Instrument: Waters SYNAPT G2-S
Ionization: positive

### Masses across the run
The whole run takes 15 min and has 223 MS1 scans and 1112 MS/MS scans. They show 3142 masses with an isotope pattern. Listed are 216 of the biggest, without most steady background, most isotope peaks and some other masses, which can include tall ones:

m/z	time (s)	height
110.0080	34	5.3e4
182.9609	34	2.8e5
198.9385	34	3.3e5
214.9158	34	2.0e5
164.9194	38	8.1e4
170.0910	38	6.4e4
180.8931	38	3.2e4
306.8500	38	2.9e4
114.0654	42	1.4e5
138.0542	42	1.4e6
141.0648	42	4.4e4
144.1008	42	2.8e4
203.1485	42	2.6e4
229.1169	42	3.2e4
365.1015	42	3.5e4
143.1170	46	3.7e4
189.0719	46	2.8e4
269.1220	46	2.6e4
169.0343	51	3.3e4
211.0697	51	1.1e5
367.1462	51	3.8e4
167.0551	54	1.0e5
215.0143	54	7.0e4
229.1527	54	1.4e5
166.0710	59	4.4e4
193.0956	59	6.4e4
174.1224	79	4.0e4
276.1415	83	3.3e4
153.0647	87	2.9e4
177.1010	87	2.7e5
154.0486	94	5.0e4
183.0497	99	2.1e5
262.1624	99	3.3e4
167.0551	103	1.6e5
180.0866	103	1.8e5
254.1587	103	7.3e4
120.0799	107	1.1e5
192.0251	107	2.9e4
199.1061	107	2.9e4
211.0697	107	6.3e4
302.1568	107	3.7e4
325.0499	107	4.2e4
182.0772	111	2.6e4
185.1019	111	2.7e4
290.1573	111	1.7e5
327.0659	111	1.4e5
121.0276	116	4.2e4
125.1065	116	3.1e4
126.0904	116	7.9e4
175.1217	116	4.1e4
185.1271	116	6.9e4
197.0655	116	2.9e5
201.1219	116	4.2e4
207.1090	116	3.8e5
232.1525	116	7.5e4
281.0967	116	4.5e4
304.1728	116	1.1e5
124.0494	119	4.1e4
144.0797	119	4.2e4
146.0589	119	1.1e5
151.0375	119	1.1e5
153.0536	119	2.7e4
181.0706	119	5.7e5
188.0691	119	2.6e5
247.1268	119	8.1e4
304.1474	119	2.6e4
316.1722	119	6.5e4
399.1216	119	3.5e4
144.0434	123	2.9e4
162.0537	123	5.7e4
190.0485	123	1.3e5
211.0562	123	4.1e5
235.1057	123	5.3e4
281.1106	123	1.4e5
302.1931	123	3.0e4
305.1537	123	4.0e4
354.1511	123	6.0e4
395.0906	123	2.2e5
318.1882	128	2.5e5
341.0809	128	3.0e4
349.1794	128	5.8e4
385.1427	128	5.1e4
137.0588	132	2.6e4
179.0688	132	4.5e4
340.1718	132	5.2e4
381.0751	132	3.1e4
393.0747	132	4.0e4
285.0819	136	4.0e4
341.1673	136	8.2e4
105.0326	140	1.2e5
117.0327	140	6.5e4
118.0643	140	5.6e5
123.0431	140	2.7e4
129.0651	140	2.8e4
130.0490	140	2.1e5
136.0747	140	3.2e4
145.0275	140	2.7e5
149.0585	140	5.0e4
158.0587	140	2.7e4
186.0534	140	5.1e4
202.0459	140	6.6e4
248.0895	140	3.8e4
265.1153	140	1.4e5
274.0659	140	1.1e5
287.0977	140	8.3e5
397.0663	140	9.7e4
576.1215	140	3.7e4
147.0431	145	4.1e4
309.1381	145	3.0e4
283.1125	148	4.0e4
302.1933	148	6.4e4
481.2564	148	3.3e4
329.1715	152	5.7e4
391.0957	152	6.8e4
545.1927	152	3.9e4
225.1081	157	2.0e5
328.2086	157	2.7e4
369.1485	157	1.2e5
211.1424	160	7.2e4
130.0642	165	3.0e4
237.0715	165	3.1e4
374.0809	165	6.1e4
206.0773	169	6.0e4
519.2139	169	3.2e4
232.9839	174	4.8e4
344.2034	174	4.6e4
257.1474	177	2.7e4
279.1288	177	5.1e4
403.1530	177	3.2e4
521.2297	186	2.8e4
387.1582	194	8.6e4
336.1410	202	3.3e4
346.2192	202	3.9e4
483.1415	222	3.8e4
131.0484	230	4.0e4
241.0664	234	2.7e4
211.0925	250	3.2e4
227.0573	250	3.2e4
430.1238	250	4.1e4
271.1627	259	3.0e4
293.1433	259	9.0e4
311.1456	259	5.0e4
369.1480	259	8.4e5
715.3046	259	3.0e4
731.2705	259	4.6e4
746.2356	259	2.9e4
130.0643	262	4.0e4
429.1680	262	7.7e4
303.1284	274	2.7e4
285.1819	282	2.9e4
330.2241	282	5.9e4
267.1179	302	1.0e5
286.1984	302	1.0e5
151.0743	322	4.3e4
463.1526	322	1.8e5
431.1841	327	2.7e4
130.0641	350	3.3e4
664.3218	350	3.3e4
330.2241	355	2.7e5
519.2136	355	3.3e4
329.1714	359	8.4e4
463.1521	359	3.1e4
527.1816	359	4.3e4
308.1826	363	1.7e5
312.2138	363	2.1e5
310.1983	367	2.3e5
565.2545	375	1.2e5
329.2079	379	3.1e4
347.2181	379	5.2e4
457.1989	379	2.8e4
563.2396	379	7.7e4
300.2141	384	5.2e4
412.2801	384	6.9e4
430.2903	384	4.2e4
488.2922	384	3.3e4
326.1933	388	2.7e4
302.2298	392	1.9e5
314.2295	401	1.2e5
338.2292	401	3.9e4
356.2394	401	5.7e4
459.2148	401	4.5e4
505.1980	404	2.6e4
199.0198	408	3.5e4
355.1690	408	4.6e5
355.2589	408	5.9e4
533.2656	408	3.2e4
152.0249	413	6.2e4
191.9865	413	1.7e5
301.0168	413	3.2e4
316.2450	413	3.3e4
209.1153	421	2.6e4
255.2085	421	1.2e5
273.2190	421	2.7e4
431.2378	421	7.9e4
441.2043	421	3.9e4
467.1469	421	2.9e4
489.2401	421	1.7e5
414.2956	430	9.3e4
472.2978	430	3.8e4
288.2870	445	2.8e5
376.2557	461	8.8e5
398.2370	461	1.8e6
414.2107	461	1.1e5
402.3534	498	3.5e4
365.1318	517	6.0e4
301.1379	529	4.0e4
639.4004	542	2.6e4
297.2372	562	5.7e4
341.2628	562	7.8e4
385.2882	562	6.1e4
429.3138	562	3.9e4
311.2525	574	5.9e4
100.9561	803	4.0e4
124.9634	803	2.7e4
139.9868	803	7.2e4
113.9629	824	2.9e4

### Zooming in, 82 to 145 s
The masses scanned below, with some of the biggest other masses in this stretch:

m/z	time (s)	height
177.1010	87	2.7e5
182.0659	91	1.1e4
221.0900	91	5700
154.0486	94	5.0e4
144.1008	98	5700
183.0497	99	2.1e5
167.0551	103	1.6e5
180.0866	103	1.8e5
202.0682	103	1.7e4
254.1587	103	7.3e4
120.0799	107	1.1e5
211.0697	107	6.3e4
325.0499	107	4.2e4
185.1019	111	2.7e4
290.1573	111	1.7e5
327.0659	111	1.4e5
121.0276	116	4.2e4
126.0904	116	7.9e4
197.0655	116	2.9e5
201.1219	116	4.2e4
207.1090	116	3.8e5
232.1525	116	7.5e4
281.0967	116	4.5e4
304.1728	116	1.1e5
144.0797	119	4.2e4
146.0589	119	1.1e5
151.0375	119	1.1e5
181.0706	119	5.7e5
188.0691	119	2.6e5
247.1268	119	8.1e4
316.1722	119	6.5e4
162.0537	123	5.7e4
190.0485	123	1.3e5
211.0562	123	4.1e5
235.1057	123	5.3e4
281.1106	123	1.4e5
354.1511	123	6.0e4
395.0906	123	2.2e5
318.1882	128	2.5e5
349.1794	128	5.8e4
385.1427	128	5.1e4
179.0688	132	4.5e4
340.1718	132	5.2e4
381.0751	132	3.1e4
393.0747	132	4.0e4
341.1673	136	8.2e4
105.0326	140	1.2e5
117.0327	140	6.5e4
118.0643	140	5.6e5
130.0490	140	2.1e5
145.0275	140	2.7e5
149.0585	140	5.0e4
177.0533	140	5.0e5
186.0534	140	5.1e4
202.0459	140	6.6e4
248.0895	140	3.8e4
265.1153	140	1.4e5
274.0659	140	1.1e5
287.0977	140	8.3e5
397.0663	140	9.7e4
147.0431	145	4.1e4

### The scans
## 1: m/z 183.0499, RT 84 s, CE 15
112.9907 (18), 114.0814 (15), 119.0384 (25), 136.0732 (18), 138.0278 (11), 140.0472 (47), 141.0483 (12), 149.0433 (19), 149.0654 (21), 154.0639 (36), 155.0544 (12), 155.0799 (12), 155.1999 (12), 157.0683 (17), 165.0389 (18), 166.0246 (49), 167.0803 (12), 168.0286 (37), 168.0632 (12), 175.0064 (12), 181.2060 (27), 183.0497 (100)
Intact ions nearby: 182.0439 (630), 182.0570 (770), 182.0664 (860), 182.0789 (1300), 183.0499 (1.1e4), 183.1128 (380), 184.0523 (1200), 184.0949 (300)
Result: The ion is C6H7N4O3+. This scan alone may not settle the call. Some main peaks are unassigned, so the spectrum may be mixed.

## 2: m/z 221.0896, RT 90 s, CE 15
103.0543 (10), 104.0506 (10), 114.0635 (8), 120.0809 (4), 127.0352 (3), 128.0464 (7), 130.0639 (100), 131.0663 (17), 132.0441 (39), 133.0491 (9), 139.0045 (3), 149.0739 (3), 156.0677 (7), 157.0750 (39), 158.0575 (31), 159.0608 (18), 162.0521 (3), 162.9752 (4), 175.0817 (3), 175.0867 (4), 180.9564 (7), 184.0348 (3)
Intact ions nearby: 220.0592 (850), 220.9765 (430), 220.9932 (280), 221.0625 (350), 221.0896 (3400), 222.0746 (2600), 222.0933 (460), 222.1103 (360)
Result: Precursor loses CH2O2 + H2O to 157.0750. The spectrum may be mixed.

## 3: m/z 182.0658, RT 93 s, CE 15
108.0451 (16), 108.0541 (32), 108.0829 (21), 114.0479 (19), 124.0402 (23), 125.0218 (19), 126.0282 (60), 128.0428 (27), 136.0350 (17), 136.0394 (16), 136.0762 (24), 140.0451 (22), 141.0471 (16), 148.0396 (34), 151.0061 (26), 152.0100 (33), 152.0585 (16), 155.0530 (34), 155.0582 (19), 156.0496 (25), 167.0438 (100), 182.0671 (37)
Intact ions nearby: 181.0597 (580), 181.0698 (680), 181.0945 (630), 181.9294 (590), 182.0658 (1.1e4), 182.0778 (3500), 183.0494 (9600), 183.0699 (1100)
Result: The ion is C6H8N5O2+. This scan alone may not settle the call. Some main peaks are unassigned, so the spectrum may be mixed.

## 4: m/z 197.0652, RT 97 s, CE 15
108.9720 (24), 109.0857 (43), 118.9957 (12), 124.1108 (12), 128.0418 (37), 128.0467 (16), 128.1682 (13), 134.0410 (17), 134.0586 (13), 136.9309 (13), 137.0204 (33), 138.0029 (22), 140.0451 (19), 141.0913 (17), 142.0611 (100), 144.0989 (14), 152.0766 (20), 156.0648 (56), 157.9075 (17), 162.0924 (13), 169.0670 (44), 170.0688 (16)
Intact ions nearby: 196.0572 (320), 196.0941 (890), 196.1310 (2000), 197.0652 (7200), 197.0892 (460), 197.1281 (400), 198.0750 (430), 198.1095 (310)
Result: The ion is C7H9N4O3+. This scan alone may not settle the call.

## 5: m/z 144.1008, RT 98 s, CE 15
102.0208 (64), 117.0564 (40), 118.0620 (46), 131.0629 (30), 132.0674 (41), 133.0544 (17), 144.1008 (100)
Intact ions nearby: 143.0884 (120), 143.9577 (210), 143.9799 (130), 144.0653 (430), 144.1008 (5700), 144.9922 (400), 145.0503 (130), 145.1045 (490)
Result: Best ion formula, uncertain: C7H14NO2+. This scan alone may not settle the call. Some main peaks are unassigned, so the spectrum may be mixed.

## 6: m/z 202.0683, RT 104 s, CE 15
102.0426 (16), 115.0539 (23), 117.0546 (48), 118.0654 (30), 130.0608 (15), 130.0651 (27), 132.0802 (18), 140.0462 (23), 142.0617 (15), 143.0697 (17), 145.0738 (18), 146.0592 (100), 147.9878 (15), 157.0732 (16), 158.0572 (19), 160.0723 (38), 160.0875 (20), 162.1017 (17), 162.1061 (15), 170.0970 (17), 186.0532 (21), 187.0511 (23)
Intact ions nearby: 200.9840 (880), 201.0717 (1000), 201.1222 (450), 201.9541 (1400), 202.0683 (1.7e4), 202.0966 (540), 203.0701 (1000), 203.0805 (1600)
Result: Low-mass fragments fit 170.0970 C12H12N+, 130.0651 C9H8N+, 118.0654 C8H8N+, 117.0546 C5H9O3+. Often a marker: 130.0651 (indole methylene); isomers are possible.

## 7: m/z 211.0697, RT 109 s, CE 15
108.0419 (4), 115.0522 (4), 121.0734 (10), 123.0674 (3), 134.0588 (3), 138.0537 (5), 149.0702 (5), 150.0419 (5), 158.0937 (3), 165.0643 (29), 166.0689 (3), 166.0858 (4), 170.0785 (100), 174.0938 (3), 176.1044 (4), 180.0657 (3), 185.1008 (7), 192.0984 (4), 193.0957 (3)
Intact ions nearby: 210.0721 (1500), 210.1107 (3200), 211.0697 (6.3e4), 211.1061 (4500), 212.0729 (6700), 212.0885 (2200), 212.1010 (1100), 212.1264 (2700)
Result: The ion is C9H11N2O4+. This scan alone may not settle the call. Some main peaks are unassigned, so the spectrum may be mixed.

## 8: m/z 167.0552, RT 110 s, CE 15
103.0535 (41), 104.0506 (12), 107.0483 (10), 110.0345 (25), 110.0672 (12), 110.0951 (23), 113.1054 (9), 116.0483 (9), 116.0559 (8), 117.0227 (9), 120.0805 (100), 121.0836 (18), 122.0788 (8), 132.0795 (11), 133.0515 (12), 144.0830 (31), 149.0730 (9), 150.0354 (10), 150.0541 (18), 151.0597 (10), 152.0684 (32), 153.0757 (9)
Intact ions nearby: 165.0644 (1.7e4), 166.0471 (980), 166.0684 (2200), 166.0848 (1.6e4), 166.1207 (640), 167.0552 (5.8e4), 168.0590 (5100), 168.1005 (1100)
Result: The ion is C6H7N4O2+. This scan alone may not settle the call. Some main peaks are unassigned, so the spectrum may be mixed.

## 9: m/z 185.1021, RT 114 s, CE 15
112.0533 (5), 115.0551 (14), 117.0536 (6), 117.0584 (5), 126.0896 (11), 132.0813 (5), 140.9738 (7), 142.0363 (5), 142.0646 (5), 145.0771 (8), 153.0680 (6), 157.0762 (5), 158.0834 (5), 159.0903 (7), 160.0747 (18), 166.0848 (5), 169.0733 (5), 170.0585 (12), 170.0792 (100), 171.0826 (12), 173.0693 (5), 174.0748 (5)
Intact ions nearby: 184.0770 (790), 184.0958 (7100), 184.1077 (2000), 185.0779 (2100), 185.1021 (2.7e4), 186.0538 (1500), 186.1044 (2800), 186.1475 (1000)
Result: Likely formula C7H12N4O2 ([M+H]+, ion C7H13N4O2+). This scan alone may not settle the call. (p = 0.71).
Annotated peaks:
  169.0733 = C6H9N4O2+ (loss of CH4)

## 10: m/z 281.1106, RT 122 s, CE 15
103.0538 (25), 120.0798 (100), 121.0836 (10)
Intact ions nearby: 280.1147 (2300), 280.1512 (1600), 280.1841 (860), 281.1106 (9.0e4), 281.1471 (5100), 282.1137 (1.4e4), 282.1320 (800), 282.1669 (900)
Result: [M+H]+ of C13H16N2O5; best candidate, uncertain: beta-aspartyl-phenylalanine, NC(CC(=O)NC(Cc1ccccc1)C(=O)O)C(=O)O. (p = 0.54).
Annotated peaks:
  103.0538 = C8H7+ (loss of C5H10N2O5)
  120.0798 = C8H10N+ (loss of C5H7NO5)
Possible structures for C13H16N2O5 [M+H]+ (probability):
  0.54 beta-aspartyl-phenylalanine, NC(CC(=O)NC(Cc1ccccc1)C(=O)O)C(=O)O
  0.06 Asp-Phe, NC(CC(=O)O)C(=O)NC(Cc1ccccc1)C(=O)O
  0.40 other

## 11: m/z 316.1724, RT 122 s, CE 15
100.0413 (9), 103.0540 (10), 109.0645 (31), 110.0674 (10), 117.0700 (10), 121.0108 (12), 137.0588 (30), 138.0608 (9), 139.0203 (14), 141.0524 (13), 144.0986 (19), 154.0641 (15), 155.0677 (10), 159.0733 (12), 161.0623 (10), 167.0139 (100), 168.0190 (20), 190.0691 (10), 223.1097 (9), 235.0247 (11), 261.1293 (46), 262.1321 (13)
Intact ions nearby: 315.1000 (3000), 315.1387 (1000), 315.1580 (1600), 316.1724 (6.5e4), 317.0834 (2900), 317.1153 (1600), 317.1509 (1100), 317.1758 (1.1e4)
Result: The ion is C15H26NO6+. This scan alone may not settle the call.

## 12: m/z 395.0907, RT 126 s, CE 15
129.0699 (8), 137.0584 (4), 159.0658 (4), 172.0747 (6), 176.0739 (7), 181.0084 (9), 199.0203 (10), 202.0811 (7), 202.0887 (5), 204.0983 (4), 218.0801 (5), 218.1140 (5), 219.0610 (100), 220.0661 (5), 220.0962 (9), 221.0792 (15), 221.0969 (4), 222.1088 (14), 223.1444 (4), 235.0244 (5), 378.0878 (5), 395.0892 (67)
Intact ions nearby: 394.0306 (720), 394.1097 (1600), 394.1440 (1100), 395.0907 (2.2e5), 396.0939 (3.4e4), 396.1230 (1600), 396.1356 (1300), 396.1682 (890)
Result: Formula candidates: C17H19N2O7S+, score 0.34. Precursor loses C6H8O6 to 219.0610. Low-mass fragments fit 129.0699 C10H9+.

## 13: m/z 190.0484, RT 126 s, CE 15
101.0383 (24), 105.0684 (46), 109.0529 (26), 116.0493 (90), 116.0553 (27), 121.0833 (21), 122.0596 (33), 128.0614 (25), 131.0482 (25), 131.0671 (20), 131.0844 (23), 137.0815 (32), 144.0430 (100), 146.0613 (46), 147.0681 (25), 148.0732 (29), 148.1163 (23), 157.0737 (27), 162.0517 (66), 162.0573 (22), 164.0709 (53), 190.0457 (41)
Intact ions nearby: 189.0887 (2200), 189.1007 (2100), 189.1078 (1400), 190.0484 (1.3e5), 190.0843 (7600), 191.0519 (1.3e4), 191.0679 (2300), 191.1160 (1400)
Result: The ion is C10H8NO3+. This scan alone may not settle the call.

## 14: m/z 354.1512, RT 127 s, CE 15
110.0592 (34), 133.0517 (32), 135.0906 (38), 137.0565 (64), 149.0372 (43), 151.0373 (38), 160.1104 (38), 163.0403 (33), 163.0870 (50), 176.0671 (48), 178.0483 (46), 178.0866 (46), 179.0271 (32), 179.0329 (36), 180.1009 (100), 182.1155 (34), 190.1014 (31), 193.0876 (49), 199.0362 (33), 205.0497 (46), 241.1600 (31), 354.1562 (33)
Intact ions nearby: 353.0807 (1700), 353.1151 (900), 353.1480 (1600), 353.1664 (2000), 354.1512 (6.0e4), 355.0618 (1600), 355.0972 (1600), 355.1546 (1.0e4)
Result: Best ion formula, uncertain: C17H24NO7+. This scan alone may not settle the call. (p = 0.54).
Annotated peaks:
  110.0592 = C6H8NO+
  163.0403 = C9H7O3+ (loss of C8H17NO4)
  178.0866 = C10H12NO2+ (loss of C7H12O5)
  179.0329 = C9H7O4+ (loss of C8H17NO3)
  180.1009 = C10H14NO2+ (loss of C7H10O5)
  193.0876 = C11H13O3+ (loss of C6H11NO4)
  205.0497 = C11H9O4+ (loss of C6H15NO3)
  354.1562 = C17H24NO7+ (precursor)

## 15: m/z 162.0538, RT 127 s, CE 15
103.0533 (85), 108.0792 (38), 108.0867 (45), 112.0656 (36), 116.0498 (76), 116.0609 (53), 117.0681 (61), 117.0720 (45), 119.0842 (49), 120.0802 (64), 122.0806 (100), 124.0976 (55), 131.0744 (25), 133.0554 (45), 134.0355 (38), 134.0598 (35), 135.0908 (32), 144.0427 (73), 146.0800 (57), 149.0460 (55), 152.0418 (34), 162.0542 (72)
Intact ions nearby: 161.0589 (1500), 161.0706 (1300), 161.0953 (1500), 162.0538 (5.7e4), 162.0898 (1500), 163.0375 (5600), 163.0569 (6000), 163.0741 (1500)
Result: The ion is C9H8NO2+. This scan alone may not settle the call. Some main peaks are unassigned, so the spectrum may be mixed.

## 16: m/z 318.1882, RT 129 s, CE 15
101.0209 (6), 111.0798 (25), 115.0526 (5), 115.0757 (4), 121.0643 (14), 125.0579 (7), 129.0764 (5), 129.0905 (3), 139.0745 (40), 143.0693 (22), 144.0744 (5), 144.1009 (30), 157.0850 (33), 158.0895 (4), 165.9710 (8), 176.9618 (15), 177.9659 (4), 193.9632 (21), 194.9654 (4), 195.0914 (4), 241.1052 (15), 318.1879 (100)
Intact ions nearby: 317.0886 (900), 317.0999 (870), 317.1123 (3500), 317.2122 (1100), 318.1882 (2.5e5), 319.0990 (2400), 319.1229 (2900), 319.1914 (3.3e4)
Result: Formula candidates: C15H28NO6+, score 0.20.

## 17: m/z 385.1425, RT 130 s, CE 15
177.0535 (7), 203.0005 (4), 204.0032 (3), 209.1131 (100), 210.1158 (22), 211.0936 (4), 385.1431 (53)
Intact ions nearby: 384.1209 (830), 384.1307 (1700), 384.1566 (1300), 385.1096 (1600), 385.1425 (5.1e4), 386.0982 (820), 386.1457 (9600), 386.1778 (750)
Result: Formula candidates: C17H25N2O6S+, score 0.11. Precursor loses C6H8O6 to 209.1131.

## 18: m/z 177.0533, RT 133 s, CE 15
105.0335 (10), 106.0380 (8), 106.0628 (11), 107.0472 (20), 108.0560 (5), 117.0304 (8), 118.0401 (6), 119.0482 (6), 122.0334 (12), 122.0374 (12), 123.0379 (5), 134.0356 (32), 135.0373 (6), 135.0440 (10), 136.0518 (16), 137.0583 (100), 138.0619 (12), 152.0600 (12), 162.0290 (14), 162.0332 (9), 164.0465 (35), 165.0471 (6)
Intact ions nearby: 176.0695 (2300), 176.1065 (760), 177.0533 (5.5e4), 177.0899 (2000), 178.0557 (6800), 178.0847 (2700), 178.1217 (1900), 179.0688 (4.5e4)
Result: The ion is C10H9O3+. This scan alone may not settle the call.

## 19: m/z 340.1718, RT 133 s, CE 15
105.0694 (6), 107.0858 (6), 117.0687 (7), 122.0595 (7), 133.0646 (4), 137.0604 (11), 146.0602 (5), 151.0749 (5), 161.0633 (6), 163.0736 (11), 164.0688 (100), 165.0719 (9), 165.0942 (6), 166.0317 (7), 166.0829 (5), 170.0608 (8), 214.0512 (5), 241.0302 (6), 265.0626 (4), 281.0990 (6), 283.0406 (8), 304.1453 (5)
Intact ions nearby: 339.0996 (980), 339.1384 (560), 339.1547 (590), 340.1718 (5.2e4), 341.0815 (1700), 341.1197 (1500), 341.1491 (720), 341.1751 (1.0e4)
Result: Tentatively the lipid CAR 8:1;O2 (C15H27NO6, [M+Na]+). Another ion of the same compound would help confirm this. (p = 0.68).
Annotated peaks:
  105.0694 = C8H9+
  107.0858 = C8H11+
  122.0595 = C7H8NO+
  133.0646 = C9H9O+
  137.0604 = C8H9O2+
  146.0602 = C9H8NO+
  151.0749 = C9H11O2+
  163.0736 = C8H12NaO2+ (loss of C7H15NO4)
  164.0688 = C7H11NNaO2+ (loss of C8H16O4)
  166.0829 = C7H13NNaO2+ (loss of C8H14O4)
  170.0608 = C11H8NO+
  281.0990 = C12H18NaO6+ (loss of C3H9N)

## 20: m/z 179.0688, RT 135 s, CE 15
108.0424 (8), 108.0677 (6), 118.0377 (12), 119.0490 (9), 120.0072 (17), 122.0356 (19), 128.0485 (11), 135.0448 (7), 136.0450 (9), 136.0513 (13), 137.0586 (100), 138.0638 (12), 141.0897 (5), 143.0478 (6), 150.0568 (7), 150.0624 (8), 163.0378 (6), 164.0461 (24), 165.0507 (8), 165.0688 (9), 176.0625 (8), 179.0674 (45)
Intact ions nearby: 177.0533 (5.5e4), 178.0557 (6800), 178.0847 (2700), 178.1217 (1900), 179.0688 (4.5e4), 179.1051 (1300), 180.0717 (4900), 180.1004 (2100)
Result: Best ion formula, uncertain: C10H11O3+. (p = 0.57).
Annotated peaks:
  119.0490 = C8H7O+ (loss of C2H4O2)
  135.0448 = C8H7O2+ (loss of C2H4O)
  137.0586 = C8H9O2+ (loss of C2H2O)
  163.0378 = C9H7O3+ (loss of CH4)

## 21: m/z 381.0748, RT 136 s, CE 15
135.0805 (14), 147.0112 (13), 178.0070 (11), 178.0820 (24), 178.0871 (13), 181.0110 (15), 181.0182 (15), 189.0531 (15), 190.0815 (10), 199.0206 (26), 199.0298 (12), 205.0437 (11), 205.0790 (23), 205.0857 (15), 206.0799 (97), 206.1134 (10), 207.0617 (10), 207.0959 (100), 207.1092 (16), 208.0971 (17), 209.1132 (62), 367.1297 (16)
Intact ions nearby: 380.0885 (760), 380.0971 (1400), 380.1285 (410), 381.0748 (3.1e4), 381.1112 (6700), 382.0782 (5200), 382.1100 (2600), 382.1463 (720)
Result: Formula candidates: C16H17N2O7S+, score 0.29. Precursor loses C6H8O6 to 205.0437.

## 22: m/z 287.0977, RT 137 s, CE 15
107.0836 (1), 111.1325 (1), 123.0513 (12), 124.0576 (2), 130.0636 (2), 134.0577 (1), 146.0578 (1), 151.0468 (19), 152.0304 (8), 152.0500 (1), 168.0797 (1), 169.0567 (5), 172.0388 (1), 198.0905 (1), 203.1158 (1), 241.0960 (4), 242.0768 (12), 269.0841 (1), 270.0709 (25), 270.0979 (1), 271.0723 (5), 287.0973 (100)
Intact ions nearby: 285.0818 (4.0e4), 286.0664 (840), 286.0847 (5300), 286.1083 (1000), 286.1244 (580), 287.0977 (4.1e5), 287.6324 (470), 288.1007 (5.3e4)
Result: Formula candidates: C10H15N4O6+, score 0.54; C8H16N4NaO6+, score 0.45. Top candidate: [M+H]+ of C10H14N4O6. Assuming C10H15N4O6+: assigned product ions: 270.0709 C10H12N3O6+, 242.0768 C9H12N3O5+, 203.1158 C7H15N4O3+. Precursor loses NH3 to 270.0709, CH3NO to 242.0768.

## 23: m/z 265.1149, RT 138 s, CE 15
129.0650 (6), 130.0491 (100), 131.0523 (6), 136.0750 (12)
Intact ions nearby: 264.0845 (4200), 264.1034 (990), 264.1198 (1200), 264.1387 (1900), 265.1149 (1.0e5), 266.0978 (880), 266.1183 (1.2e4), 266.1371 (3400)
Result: Likely formula C11H18N2O4 ([M+Na]+, ion C11H18N2NaO4+). (p = 0.88). Likely class: Carboxylic acids and derivatives. Another ion of the same compound would help confirm this.
Annotated peaks:
  130.0491 = C5H8NO3+ (loss of C6H10NNaO)
  136.0750 = C8H10NO+ (loss of C3H8NNaO3)

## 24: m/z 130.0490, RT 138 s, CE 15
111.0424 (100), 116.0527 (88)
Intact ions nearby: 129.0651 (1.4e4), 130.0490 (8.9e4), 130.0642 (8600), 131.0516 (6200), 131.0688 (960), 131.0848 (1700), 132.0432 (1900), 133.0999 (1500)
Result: Appears at about the same time as scan 23, which has this ion among its fragments, so it may be a piece formed before the scan. Going by this scan only: Best ion formula, uncertain: C5H8NO3+. Possibly formed in the source.

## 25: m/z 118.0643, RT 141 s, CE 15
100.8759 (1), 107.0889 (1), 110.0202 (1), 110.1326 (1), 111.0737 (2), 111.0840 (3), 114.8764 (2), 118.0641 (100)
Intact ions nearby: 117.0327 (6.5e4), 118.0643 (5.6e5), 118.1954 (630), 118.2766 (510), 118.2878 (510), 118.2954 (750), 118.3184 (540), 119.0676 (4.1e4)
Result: Best ion formula, uncertain: C8H8N+. Another ion of the same compound would help confirm this.

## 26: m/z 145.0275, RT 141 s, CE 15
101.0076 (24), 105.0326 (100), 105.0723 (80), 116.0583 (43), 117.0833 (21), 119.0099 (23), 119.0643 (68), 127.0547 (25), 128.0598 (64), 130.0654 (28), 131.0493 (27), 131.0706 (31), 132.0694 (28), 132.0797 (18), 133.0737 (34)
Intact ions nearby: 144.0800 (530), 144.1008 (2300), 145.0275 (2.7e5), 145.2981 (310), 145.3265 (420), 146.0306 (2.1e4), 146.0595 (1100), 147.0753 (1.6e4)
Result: Best ion formula, uncertain: C9H5O2+. Possibly formed in the source. Some main peaks are unassigned, so the spectrum may be mixed.

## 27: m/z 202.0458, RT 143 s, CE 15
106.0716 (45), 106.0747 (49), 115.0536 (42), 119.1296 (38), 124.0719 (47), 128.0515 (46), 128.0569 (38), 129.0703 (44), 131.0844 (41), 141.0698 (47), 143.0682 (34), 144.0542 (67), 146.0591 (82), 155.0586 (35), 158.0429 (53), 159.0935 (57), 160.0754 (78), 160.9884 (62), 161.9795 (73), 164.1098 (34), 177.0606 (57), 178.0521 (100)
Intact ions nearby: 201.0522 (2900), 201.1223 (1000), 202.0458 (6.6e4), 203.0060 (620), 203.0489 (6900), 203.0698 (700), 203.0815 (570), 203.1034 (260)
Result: Low-mass fragments fit 141.0698 C11H9+, 129.0703 C10H9+.

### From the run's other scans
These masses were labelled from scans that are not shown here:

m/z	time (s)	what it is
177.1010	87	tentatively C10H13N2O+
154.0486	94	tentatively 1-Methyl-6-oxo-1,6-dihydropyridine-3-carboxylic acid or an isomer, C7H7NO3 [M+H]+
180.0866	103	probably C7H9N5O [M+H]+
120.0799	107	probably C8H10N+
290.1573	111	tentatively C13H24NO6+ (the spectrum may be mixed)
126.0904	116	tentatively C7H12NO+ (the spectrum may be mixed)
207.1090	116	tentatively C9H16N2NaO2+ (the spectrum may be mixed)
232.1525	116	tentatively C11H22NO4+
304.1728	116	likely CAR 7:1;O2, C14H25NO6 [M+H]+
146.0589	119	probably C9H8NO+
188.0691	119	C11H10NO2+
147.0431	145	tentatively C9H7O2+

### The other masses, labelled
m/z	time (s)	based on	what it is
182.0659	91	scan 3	probably C6H8N5O2+ (the spectrum may be mixed)
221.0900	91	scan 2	no label
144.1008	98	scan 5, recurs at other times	tentatively C7H14NO2+ (the spectrum may be mixed) (perhaps background, or a peak's tail)
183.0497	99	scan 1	probably C6H7N4O3+ (the spectrum may be mixed)
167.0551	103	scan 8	probably C6H7N4O2+ (the spectrum may be mixed)
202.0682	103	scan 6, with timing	probably [M+Na]+ of the molecule that gives 180.0866 (C7H9N5O)
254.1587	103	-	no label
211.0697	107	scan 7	probably C9H11N2O4+ (the spectrum may be mixed)
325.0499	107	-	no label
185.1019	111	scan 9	probably C7H12N4O2 [M+H]+
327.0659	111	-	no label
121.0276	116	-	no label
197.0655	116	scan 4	probably C7H9N4O3+
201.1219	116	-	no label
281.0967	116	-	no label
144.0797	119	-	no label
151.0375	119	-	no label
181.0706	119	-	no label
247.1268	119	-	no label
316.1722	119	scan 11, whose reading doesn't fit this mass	no label
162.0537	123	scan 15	probably C9H8NO2+ (the spectrum may be mixed)
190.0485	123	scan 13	probably C10H8NO3+
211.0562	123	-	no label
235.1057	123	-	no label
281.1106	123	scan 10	tentatively beta-aspartyl-phenylalanine, C13H16N2O5 [M+H]+
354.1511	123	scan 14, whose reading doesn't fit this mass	no label
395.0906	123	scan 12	no label
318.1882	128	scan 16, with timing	probably [M+H]+ of the molecule that gives 340.1718 (tentatively CAR 8:1;O2)
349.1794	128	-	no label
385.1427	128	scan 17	no label
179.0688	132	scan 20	tentatively C10H11O3+
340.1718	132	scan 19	tentatively CAR 8:1;O2, C15H27NO6 [M+Na]+
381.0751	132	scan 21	no label
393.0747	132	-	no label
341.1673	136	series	probably a PEG-type polymer or detergent, one of a series with steps of C2H4O
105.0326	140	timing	probably an in-source fragment of the molecule that gives 177.0533 (C10H9O3+)
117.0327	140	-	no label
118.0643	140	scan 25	tentatively C8H8N+
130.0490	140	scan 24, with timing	C5H8NO3+, probably an in-source fragment of the molecule that gives 265.1153 (C11H18N2O4)
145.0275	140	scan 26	tentatively C9H5O2+ (the spectrum may be mixed)
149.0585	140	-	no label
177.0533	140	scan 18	probably C10H9O3+
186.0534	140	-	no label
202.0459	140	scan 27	no label
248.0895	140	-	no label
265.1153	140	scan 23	probably C11H18N2O4 [M+Na]+
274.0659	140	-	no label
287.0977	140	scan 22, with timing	probably [M+2Na-H]+ of the molecule that gives 265.1153 (C11H18N2O4)
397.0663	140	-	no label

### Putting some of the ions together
- At 103 s, 2 masses probably come from one molecule, C7H9N5O: 180.0866 [M+H]+ and 202.0682 [M+Na]+.
- At 132 s, 2 masses probably come from one molecule, tentatively CAR 8:1;O2 (C15H27NO6): 340.1718 [M+Na]+ and 318.1882 [M+H]+.
- At 140 s, 3 masses probably come from one molecule, C11H18N2O4: 265.1153 [M+Na]+, 287.0977 [M+2Na-H]+ and 130.0490 fragment.